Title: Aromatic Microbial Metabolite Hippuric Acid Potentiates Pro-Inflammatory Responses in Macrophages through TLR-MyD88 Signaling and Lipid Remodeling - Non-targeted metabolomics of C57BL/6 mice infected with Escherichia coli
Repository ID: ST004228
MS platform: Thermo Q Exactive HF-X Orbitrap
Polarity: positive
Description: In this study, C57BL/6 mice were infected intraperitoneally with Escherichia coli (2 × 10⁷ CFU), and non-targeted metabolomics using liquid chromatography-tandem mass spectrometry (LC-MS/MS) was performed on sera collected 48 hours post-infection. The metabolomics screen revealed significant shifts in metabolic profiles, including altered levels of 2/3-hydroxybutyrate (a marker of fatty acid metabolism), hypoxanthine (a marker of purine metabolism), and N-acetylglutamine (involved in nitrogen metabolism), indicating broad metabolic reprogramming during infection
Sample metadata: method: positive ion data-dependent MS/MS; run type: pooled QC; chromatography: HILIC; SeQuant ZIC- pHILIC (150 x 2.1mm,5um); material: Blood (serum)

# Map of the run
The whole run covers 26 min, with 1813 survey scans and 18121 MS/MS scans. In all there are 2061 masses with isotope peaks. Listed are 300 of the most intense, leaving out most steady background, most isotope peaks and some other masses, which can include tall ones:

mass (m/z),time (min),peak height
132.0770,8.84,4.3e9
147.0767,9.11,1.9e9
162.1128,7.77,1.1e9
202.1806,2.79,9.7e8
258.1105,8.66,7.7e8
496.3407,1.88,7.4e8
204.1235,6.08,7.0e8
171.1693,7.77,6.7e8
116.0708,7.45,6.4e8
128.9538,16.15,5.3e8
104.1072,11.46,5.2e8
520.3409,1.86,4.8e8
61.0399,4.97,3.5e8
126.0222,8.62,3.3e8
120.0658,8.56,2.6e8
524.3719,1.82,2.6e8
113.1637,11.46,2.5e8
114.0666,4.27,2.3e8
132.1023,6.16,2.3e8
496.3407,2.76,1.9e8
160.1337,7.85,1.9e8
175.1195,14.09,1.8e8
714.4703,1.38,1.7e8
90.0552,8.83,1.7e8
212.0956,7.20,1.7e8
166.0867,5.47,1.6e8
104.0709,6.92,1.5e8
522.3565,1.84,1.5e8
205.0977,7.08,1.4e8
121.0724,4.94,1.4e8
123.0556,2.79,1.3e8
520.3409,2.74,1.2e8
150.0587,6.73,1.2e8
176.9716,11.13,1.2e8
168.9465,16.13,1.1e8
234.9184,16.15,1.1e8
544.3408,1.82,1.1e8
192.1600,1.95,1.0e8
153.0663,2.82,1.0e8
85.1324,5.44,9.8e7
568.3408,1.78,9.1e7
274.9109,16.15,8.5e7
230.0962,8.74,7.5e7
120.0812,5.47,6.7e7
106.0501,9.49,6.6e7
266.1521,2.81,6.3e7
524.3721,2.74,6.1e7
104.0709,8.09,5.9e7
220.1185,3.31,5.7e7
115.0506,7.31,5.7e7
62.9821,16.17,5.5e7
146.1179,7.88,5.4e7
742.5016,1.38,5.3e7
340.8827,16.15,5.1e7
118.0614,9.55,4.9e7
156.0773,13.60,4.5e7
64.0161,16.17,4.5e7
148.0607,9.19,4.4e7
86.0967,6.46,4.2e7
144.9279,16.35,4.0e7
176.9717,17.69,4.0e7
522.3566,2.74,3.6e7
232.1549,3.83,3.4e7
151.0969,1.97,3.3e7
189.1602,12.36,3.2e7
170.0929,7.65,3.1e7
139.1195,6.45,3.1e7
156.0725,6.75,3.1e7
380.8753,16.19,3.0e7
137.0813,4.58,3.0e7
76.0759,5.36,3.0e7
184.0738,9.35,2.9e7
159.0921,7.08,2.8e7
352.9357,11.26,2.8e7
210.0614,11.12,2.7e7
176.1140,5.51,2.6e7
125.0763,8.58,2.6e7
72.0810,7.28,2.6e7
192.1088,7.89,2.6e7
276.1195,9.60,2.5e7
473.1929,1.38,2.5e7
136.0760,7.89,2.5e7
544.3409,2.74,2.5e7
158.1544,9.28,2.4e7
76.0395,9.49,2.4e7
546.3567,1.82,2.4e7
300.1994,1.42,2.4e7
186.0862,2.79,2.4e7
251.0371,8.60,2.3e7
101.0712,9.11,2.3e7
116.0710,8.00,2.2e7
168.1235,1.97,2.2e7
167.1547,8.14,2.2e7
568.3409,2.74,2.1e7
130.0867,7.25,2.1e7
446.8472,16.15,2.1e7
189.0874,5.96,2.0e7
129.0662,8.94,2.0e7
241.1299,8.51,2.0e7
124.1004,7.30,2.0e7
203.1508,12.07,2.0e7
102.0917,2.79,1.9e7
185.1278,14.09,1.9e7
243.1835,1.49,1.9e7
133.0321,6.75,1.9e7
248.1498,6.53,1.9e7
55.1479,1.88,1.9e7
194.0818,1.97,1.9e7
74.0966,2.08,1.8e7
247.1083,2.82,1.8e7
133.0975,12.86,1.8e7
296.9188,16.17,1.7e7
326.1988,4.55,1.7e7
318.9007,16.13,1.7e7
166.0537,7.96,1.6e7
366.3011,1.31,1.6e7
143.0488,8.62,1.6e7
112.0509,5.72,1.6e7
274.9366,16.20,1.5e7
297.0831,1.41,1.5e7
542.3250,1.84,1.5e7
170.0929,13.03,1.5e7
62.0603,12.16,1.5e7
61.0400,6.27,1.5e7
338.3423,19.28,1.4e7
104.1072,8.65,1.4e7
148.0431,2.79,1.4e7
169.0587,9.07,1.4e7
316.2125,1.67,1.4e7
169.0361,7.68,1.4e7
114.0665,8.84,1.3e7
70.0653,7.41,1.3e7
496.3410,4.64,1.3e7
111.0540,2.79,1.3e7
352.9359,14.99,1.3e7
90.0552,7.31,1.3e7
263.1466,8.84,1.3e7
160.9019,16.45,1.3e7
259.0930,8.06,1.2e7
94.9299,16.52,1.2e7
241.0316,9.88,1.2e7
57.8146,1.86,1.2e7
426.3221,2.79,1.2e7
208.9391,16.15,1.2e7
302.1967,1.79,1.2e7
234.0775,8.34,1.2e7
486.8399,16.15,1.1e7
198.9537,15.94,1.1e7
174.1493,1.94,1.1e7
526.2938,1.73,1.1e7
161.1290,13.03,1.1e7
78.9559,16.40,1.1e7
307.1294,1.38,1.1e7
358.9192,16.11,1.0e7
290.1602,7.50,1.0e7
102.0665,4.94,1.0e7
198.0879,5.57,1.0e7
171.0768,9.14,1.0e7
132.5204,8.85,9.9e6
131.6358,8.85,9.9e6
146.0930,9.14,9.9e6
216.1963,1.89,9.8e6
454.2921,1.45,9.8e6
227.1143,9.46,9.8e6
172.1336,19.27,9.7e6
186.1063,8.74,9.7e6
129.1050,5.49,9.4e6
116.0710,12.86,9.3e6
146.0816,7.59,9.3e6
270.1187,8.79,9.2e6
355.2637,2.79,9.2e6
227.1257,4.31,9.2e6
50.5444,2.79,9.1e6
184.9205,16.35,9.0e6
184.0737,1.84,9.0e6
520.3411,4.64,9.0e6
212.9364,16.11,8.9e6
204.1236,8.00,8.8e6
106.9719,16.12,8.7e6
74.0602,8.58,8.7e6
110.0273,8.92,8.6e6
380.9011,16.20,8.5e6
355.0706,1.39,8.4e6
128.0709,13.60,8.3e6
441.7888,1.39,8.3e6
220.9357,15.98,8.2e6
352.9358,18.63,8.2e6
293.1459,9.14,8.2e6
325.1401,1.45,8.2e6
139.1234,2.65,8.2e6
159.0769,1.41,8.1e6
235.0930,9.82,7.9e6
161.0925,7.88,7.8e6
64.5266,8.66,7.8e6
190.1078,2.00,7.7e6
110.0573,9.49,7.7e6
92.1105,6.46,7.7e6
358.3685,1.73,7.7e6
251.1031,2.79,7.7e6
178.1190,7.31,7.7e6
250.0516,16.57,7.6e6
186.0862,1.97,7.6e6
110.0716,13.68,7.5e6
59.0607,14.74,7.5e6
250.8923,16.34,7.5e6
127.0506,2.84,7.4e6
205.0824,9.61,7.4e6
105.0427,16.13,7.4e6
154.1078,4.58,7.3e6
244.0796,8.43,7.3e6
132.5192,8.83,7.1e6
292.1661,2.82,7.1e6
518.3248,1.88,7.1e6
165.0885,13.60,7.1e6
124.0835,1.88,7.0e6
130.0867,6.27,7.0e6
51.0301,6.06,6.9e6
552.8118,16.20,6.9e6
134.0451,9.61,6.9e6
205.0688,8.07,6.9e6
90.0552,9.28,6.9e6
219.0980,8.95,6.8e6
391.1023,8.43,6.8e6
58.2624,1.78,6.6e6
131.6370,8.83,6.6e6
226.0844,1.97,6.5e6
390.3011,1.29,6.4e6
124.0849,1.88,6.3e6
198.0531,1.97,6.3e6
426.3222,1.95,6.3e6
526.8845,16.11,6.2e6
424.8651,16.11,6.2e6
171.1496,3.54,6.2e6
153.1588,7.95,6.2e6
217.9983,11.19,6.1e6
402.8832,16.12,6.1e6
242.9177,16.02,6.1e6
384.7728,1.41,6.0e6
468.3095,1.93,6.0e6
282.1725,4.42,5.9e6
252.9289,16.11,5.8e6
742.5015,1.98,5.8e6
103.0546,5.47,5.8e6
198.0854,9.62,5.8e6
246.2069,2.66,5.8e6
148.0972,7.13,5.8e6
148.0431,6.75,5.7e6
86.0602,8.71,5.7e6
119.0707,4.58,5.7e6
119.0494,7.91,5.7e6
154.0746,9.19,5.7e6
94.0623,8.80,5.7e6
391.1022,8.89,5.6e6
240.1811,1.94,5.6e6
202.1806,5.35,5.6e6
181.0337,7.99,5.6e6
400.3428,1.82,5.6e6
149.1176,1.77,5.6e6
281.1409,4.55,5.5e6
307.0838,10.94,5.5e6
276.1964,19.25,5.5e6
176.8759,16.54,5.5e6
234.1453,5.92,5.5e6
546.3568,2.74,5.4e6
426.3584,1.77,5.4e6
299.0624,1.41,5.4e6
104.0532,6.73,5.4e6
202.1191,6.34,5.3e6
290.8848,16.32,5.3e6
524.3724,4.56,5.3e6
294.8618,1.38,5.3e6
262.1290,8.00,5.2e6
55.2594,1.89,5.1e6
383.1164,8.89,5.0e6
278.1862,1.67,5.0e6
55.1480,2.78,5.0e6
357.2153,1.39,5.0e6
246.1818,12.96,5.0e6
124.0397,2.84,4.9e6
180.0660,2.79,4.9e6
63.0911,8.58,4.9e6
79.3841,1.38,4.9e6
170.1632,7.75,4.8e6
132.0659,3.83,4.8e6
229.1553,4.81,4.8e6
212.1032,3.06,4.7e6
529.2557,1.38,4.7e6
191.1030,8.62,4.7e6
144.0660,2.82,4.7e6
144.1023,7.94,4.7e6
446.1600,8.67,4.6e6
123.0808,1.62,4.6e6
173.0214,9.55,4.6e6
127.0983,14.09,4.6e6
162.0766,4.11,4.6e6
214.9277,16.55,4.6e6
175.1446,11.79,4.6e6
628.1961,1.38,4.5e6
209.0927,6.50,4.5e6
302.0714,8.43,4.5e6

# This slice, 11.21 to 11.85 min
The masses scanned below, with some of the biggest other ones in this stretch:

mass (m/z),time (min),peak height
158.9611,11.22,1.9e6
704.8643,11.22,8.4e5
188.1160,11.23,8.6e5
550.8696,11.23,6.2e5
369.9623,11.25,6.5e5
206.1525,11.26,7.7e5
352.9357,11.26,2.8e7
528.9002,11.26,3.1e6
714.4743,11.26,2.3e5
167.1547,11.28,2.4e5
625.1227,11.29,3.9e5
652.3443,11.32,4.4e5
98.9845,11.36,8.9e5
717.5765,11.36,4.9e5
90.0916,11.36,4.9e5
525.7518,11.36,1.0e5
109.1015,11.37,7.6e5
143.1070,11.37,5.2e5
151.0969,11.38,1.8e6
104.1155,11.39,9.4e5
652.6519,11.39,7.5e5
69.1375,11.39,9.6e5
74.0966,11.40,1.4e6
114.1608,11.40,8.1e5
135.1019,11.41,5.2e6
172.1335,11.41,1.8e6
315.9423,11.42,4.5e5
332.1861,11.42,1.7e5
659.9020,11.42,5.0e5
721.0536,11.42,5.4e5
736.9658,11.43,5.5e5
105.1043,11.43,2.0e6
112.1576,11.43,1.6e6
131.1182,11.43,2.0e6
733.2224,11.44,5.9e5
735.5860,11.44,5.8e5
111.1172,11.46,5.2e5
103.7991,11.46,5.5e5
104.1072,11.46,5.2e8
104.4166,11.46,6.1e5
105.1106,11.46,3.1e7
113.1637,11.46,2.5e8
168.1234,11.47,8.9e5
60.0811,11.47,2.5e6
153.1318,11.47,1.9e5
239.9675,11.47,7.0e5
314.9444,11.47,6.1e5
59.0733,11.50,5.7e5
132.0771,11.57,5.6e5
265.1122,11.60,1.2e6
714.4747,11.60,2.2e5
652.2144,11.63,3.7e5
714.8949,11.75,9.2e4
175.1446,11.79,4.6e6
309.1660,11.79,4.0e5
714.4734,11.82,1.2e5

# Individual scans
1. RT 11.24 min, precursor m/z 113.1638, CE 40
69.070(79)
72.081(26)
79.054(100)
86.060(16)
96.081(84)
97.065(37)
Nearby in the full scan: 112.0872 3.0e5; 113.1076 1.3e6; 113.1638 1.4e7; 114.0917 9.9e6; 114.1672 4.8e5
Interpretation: Unknown.

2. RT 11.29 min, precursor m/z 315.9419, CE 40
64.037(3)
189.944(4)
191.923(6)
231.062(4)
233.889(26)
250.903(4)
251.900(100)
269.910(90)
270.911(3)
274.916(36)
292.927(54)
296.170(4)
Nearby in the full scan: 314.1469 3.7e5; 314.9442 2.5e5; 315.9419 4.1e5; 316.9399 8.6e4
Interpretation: Likely inorganic or metal-containing ion. Confidence 0.80.

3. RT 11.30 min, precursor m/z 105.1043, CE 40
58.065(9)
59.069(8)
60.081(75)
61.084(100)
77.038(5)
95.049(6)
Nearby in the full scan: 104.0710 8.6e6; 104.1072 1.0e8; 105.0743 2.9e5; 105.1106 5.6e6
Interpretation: Low-mass fragments fit 60.081 C3H10N+, 58.065 C3H8N+. The spectrum may be mixed.

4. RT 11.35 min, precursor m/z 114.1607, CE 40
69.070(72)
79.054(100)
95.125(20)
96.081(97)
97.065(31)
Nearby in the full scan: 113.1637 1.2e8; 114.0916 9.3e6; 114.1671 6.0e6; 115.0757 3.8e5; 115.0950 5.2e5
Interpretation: No annotation. The spectrum may be mixed.

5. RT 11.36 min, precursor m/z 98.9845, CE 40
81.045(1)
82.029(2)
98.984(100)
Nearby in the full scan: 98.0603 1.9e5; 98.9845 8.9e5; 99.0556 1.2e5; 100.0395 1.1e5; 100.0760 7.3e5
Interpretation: Ion formula probably H4O4P+. Possibly formed in the source.

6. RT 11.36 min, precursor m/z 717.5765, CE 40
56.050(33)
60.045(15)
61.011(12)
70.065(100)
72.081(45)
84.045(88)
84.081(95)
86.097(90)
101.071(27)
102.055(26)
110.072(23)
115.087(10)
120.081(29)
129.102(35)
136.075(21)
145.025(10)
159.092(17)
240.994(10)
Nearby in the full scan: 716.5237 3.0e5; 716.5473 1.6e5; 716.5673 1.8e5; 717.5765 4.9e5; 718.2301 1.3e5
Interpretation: Low-mass fragments fit 159.092 C10H11N2+, 129.102 C6H13N2O+, 120.081 C8H10N+, 115.087 C5H11N2O+, 110.072 C5H8N3+, 102.055 C4H8NO2+, 101.071 C4H9N2O+, 86.097 C5H12N+, 84.081 C5H10N+, 84.045 C4H6NO+, 72.081 C4H10N+, 70.065 C4H8N+, 60.045 C2H6NO+, 56.050 C3H6N+.

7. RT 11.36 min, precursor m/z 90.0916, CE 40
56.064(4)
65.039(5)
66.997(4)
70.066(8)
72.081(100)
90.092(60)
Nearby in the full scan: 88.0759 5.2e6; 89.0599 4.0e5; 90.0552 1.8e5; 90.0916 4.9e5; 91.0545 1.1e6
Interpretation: [M+H]+ of C4H11NO; a weak lead is Dimethylethanolamine, CN(C)CCO or something close to it. Confidence 0.51.
Possible structures for C4H11NO [M+H]+ (probability):
- 0.48 Dimethylethanolamine, CN(C)CCO
- 0.52 something else
Peaks:
- m/z 90.092 C4H12NO+ precursor
- m/z 72.081 C4H10N+ (loss of H2O)

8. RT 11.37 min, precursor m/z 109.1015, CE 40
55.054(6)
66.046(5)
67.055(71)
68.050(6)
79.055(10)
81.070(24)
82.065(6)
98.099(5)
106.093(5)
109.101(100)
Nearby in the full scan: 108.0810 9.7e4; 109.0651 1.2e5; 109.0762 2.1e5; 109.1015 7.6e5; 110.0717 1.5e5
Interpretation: Composition C8H13+; not identified further. Confidence 1.00.
Peaks:
- m/z 109.101 C8H13+ precursor
- m/z 81.070 C6H9+ (loss of C2H4)
- m/z 79.055 C6H7+ (loss of C2H6)
- m/z 67.055 C5H7+ (loss of C3H6)
- m/z 55.054 C4H7+ (loss of C4H6)

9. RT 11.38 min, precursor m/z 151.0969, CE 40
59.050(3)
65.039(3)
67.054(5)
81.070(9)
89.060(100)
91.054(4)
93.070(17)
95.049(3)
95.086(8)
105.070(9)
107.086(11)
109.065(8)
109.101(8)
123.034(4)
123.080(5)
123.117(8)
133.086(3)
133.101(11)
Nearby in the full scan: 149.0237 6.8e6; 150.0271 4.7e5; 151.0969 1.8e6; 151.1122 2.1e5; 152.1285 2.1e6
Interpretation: Ion C6H15O4+, likely [M+H]+ of C6H14O4; structure open. Confidence 1.00.
Possible structures for C6H14O4 [M+H]+ (probability):
- 0.52 Triethylene glycol, OCCOCCOCCO
- 0.48 something else
Peaks:
- m/z 89.060 C4H9O2+ (loss of C2H6O2)
- m/z 67.054 C5H7+

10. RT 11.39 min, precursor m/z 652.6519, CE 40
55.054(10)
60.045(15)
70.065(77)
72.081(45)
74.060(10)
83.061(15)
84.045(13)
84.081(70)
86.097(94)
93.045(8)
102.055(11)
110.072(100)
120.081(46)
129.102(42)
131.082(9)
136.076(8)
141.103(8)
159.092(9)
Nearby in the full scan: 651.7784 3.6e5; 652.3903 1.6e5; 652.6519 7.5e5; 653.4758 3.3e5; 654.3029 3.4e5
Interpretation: Low-mass fragments fit 159.092 C10H11N2+, 141.103 C7H13N2O+, 136.076 C8H10NO+, 131.082 C5H11N2O2+, 129.102 C6H13N2O+, 120.081 C8H10N+, 110.072 C5H8N3+, 102.055 C4H8NO2+, 93.045 C5H5N2+, 86.097 C5H12N+, 84.081 C5H10N+, 84.045 C4H6NO+, 83.061 C4H7N2+, 74.060 C3H8NO+, 72.081 C4H10N+, 70.065 C4H8N+, 60.045 C2H6NO+, 55.054 C4H7+.

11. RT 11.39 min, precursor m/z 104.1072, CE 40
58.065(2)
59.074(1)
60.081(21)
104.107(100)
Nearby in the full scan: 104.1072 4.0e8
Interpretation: [M]+ of C5H14NO; a weak lead is Choline, C[N+](C)(C)CCO or something close to it. Confidence 0.62. Class: Organonitrogen compounds.
Possible structures for C5H14NO [M]+ (probability):
- 0.47 Choline, C[N+](C)(C)CCO
- 0.53 something else
Peaks:
- m/z 104.107 C5H14NO+ precursor
- m/z 60.081 C3H10N+ (loss of C2H4O)
- m/z 58.065 C3H8N+ (loss of C2H6O)

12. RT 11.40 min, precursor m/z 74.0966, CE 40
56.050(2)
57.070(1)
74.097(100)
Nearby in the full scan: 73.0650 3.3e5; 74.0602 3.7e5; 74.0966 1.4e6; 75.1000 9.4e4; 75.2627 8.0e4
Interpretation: Ion formula probably C4H12N+.

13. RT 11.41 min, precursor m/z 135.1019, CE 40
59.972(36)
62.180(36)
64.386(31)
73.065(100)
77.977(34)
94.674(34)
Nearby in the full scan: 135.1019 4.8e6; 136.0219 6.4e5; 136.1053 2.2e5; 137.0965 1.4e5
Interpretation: Ion C6H15O3+, likely [M+H]+ of C6H14O3; structure open. Some main peaks are unassigned, so the spectrum may be mixed.

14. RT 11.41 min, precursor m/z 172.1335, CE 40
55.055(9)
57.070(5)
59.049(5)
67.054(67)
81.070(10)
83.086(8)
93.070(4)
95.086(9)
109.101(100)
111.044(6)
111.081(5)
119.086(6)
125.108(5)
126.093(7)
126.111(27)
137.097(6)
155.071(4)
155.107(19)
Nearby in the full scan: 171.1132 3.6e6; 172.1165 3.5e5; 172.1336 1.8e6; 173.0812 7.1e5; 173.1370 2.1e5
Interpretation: Composition C9H18NO2+; not identified further. Confidence 1.00.
Peaks:
- m/z 155.107 C9H15O2+ (loss of NH3)
- m/z 137.097 C9H13O+ (loss of H2O + NH3)
- m/z 119.086 C9H11+ (loss of 2 H2O + NH3)
- m/z 111.081 C7H11O+ (loss of C2H7NO)
- m/z 109.101 C8H13+ (loss of CH5NO2)
- m/z 95.086 C7H11+ (loss of C2H7NO2)
- m/z 93.070 C7H9+
- m/z 83.086 C6H11+ (loss of C3H7NO2)
- m/z 81.070 C6H9+ (loss of C3H9NO2)
- m/z 67.054 C5H7+
- m/z 59.049 C3H7O+
- m/z 57.070 C4H9+
- m/z 55.055 C4H7+

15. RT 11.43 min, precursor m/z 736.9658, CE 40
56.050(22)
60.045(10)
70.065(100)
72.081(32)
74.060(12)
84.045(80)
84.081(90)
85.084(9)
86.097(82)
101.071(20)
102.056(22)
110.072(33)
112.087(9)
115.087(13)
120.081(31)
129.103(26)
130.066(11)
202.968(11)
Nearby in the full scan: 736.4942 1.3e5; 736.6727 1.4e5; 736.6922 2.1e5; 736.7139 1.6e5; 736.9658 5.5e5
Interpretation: Low-mass fragments fit 130.066 C9H8N+, 129.103 C6H13N2O+, 120.081 C8H10N+, 115.087 C5H11N2O+, 112.087 C5H10N3+, 110.072 C5H8N3+, 102.056 C4H8NO2+, 101.071 C4H9N2O+, 86.097 C5H12N+, 84.081 C5H10N+, 84.045 C4H6NO+, 74.060 C3H8NO+, 72.081 C4H10N+, 70.065 C4H8N+, 60.045 C2H6NO+, 56.050 C3H6N+. The spectrum may be mixed.

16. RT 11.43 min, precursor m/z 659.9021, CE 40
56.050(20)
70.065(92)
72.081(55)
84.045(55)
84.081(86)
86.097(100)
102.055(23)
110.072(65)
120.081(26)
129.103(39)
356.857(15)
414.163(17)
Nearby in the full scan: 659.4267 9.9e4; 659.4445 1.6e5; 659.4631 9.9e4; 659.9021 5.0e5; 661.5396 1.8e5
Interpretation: Low-mass fragments fit 129.103 C6H13N2O+, 120.081 C8H10N+, 110.072 C5H8N3+, 102.055 C4H8NO2+, 86.097 C5H12N+, 84.081 C5H10N+, 84.045 C4H6NO+, 72.081 C4H10N+, 70.065 C4H8N+, 56.050 C3H6N+.

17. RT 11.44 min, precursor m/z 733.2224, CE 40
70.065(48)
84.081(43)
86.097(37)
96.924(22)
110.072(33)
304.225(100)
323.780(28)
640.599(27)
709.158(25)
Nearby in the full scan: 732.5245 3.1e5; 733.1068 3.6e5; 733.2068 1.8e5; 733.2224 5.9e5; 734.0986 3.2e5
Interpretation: Low-mass fragments fit 110.072 C5H8N3+, 86.097 C5H12N+, 84.081 C5H10N+, 70.065 C4H8N+. The spectrum may be mixed.

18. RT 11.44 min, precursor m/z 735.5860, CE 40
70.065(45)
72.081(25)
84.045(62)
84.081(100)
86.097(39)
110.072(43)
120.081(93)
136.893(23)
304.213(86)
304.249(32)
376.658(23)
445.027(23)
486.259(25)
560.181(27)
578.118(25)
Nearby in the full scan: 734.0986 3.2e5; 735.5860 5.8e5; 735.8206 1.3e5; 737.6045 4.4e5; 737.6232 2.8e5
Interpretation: Low-mass fragments fit 120.081 C8H10N+, 110.072 C5H8N3+, 86.097 C5H12N+, 84.081 C5H10N+, 84.045 C4H6NO+, 72.081 C4H10N+, 70.065 C4H8N+.

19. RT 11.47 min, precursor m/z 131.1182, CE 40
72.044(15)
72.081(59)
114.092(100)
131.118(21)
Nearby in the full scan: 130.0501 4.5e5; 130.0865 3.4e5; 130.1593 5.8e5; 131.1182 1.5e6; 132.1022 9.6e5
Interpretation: [M+H]+ of C6H14N2O: N-acetylputrescine, CC(=O)NCCCCN. Confidence 1.00.
Possible structures for C6H14N2O [M+H]+ (probability):
- 1.00 N-acetylputrescine, CC(=O)NCCCCN
- 0.00 something else
Peaks:
- m/z 131.118 C6H15N2O+ precursor
- m/z 114.092 C6H12NO+ (loss of NH3)
- m/z 72.081 C4H10N+ (*CCCCN)
- m/z 72.044 C3H6NO+ (loss of C3H9N)

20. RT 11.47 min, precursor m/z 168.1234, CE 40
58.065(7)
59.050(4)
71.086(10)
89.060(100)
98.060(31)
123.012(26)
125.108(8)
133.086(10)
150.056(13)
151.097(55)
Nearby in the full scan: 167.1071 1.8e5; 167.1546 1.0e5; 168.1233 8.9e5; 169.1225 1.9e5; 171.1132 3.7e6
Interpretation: Composition C6H18NO4+; not identified further. Confidence 1.00. Class: Organooxygen compounds.
Peaks:
- m/z 151.097 C6H15O4+ (loss of NH3)
- m/z 133.086 C6H13O3+ (loss of H2O + NH3)
- m/z 89.060 C4H9O2+
- m/z 71.086 C5H11+
- m/z 59.050 C3H7O+

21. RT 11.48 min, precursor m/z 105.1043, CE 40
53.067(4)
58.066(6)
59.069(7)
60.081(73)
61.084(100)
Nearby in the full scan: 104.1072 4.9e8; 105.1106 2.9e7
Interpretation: Low-mass fragments fit 60.081 C3H10N+, 58.066 C3H8N+. The spectrum may be mixed.

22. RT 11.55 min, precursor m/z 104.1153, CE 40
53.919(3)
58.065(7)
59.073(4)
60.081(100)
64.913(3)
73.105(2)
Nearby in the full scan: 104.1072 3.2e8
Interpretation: Unassigned. The spectrum may be mixed.

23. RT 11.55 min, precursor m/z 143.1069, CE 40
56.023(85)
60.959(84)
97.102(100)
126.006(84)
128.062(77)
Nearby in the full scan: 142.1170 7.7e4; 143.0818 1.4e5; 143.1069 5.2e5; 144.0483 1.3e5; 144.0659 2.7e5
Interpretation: Ion C8H15O2+, likely [M+H]+ of C8H14O2; structure open.

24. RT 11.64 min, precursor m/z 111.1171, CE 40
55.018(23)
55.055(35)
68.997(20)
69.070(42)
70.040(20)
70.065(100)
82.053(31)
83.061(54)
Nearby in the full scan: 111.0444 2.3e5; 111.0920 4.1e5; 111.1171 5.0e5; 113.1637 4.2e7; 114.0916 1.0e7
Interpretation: Losses from the precursor: C3H6 to 69.070, C4H8 to 55.055. Low-mass fragments fit 69.070 C5H9+, 55.055 C4H7+. The spectrum may be mixed.

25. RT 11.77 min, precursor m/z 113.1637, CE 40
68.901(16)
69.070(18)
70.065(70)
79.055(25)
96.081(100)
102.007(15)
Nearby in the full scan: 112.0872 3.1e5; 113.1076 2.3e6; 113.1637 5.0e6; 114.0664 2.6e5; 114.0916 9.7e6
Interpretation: Not annotated.

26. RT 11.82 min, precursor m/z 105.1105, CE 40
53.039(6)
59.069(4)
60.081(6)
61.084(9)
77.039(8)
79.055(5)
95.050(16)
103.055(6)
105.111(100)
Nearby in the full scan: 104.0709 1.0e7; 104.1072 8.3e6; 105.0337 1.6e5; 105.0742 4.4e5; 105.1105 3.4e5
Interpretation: Composition C5H14NO+; not identified further. The selected precursor is its M+1 isotope peak. The spectrum may be mixed.

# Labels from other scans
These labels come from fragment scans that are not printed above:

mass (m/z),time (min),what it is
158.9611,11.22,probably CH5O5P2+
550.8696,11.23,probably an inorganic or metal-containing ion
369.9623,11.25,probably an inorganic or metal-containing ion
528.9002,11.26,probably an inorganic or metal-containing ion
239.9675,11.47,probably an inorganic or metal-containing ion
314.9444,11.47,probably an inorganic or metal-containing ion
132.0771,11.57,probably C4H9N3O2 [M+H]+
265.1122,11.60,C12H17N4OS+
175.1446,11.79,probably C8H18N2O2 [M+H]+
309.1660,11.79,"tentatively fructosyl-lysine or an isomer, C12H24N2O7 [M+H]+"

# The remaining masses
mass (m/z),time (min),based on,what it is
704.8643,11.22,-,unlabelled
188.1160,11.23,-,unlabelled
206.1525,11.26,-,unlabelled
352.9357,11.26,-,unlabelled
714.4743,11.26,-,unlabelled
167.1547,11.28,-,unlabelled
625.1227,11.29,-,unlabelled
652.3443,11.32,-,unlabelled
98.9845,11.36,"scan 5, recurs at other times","tentatively H4O4P+ (perhaps background, or a peak's tail)"
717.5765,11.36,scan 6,unlabelled
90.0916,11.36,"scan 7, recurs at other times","tentatively Dimethylethanolamine or an isomer, C4H11NO [M+H]+ (perhaps background, or a peak's tail)"
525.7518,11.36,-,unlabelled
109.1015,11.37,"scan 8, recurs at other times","C8H13+ (perhaps background, or a peak's tail)"
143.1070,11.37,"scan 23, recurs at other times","probably C8H14O2 [M+H]+ (perhaps background, or a peak's tail)"
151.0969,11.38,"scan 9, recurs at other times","probably C6H14O4 [M+H]+ (perhaps background, or a peak's tail)"
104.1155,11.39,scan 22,unlabelled
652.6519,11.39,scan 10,unlabelled
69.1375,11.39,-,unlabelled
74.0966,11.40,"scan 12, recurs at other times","tentatively C4H12N+ (perhaps background, or a peak's tail)"
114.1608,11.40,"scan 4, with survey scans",probably an isotope peak of 113.1637
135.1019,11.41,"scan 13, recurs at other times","probably C6H14O3 [M+H]+ (the spectrum may be mixed) (perhaps background, or a peak's tail)"
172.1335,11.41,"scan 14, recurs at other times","C9H18NO2+ (perhaps background, or a peak's tail)"
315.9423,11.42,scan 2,probably an inorganic or metal-containing ion
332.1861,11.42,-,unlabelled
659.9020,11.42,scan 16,unlabelled
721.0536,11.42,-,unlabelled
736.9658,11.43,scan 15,unlabelled
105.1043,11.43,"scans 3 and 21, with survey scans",probably an isotope peak of 104.1072
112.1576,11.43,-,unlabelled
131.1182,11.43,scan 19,"N-acetylputrescine, C6H14N2O [M+H]+"
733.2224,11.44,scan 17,unlabelled
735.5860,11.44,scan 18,unlabelled
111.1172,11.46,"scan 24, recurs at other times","unlabelled (perhaps background, or a peak's tail)"
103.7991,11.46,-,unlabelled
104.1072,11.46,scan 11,"tentatively Choline or an isomer, C5H14NO [M]+"
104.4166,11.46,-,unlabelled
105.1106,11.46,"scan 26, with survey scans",probably an isotope peak of 104.1072
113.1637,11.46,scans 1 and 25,unlabelled
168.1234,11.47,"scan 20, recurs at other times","C6H18NO4+ (perhaps background, or a peak's tail)"
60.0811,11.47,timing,probably an in-source fragment of the molecule that gives 104.1072 (tentatively Choline or an isomer)
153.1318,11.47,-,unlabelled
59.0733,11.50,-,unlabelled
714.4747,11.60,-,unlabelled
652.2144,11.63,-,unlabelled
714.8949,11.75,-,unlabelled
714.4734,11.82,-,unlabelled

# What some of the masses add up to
- At 11.46 min, 2 masses probably come from one molecule, tentatively Choline or an isomer (C5H14NO): 104.1072 [M]+ and 60.0811 fragment.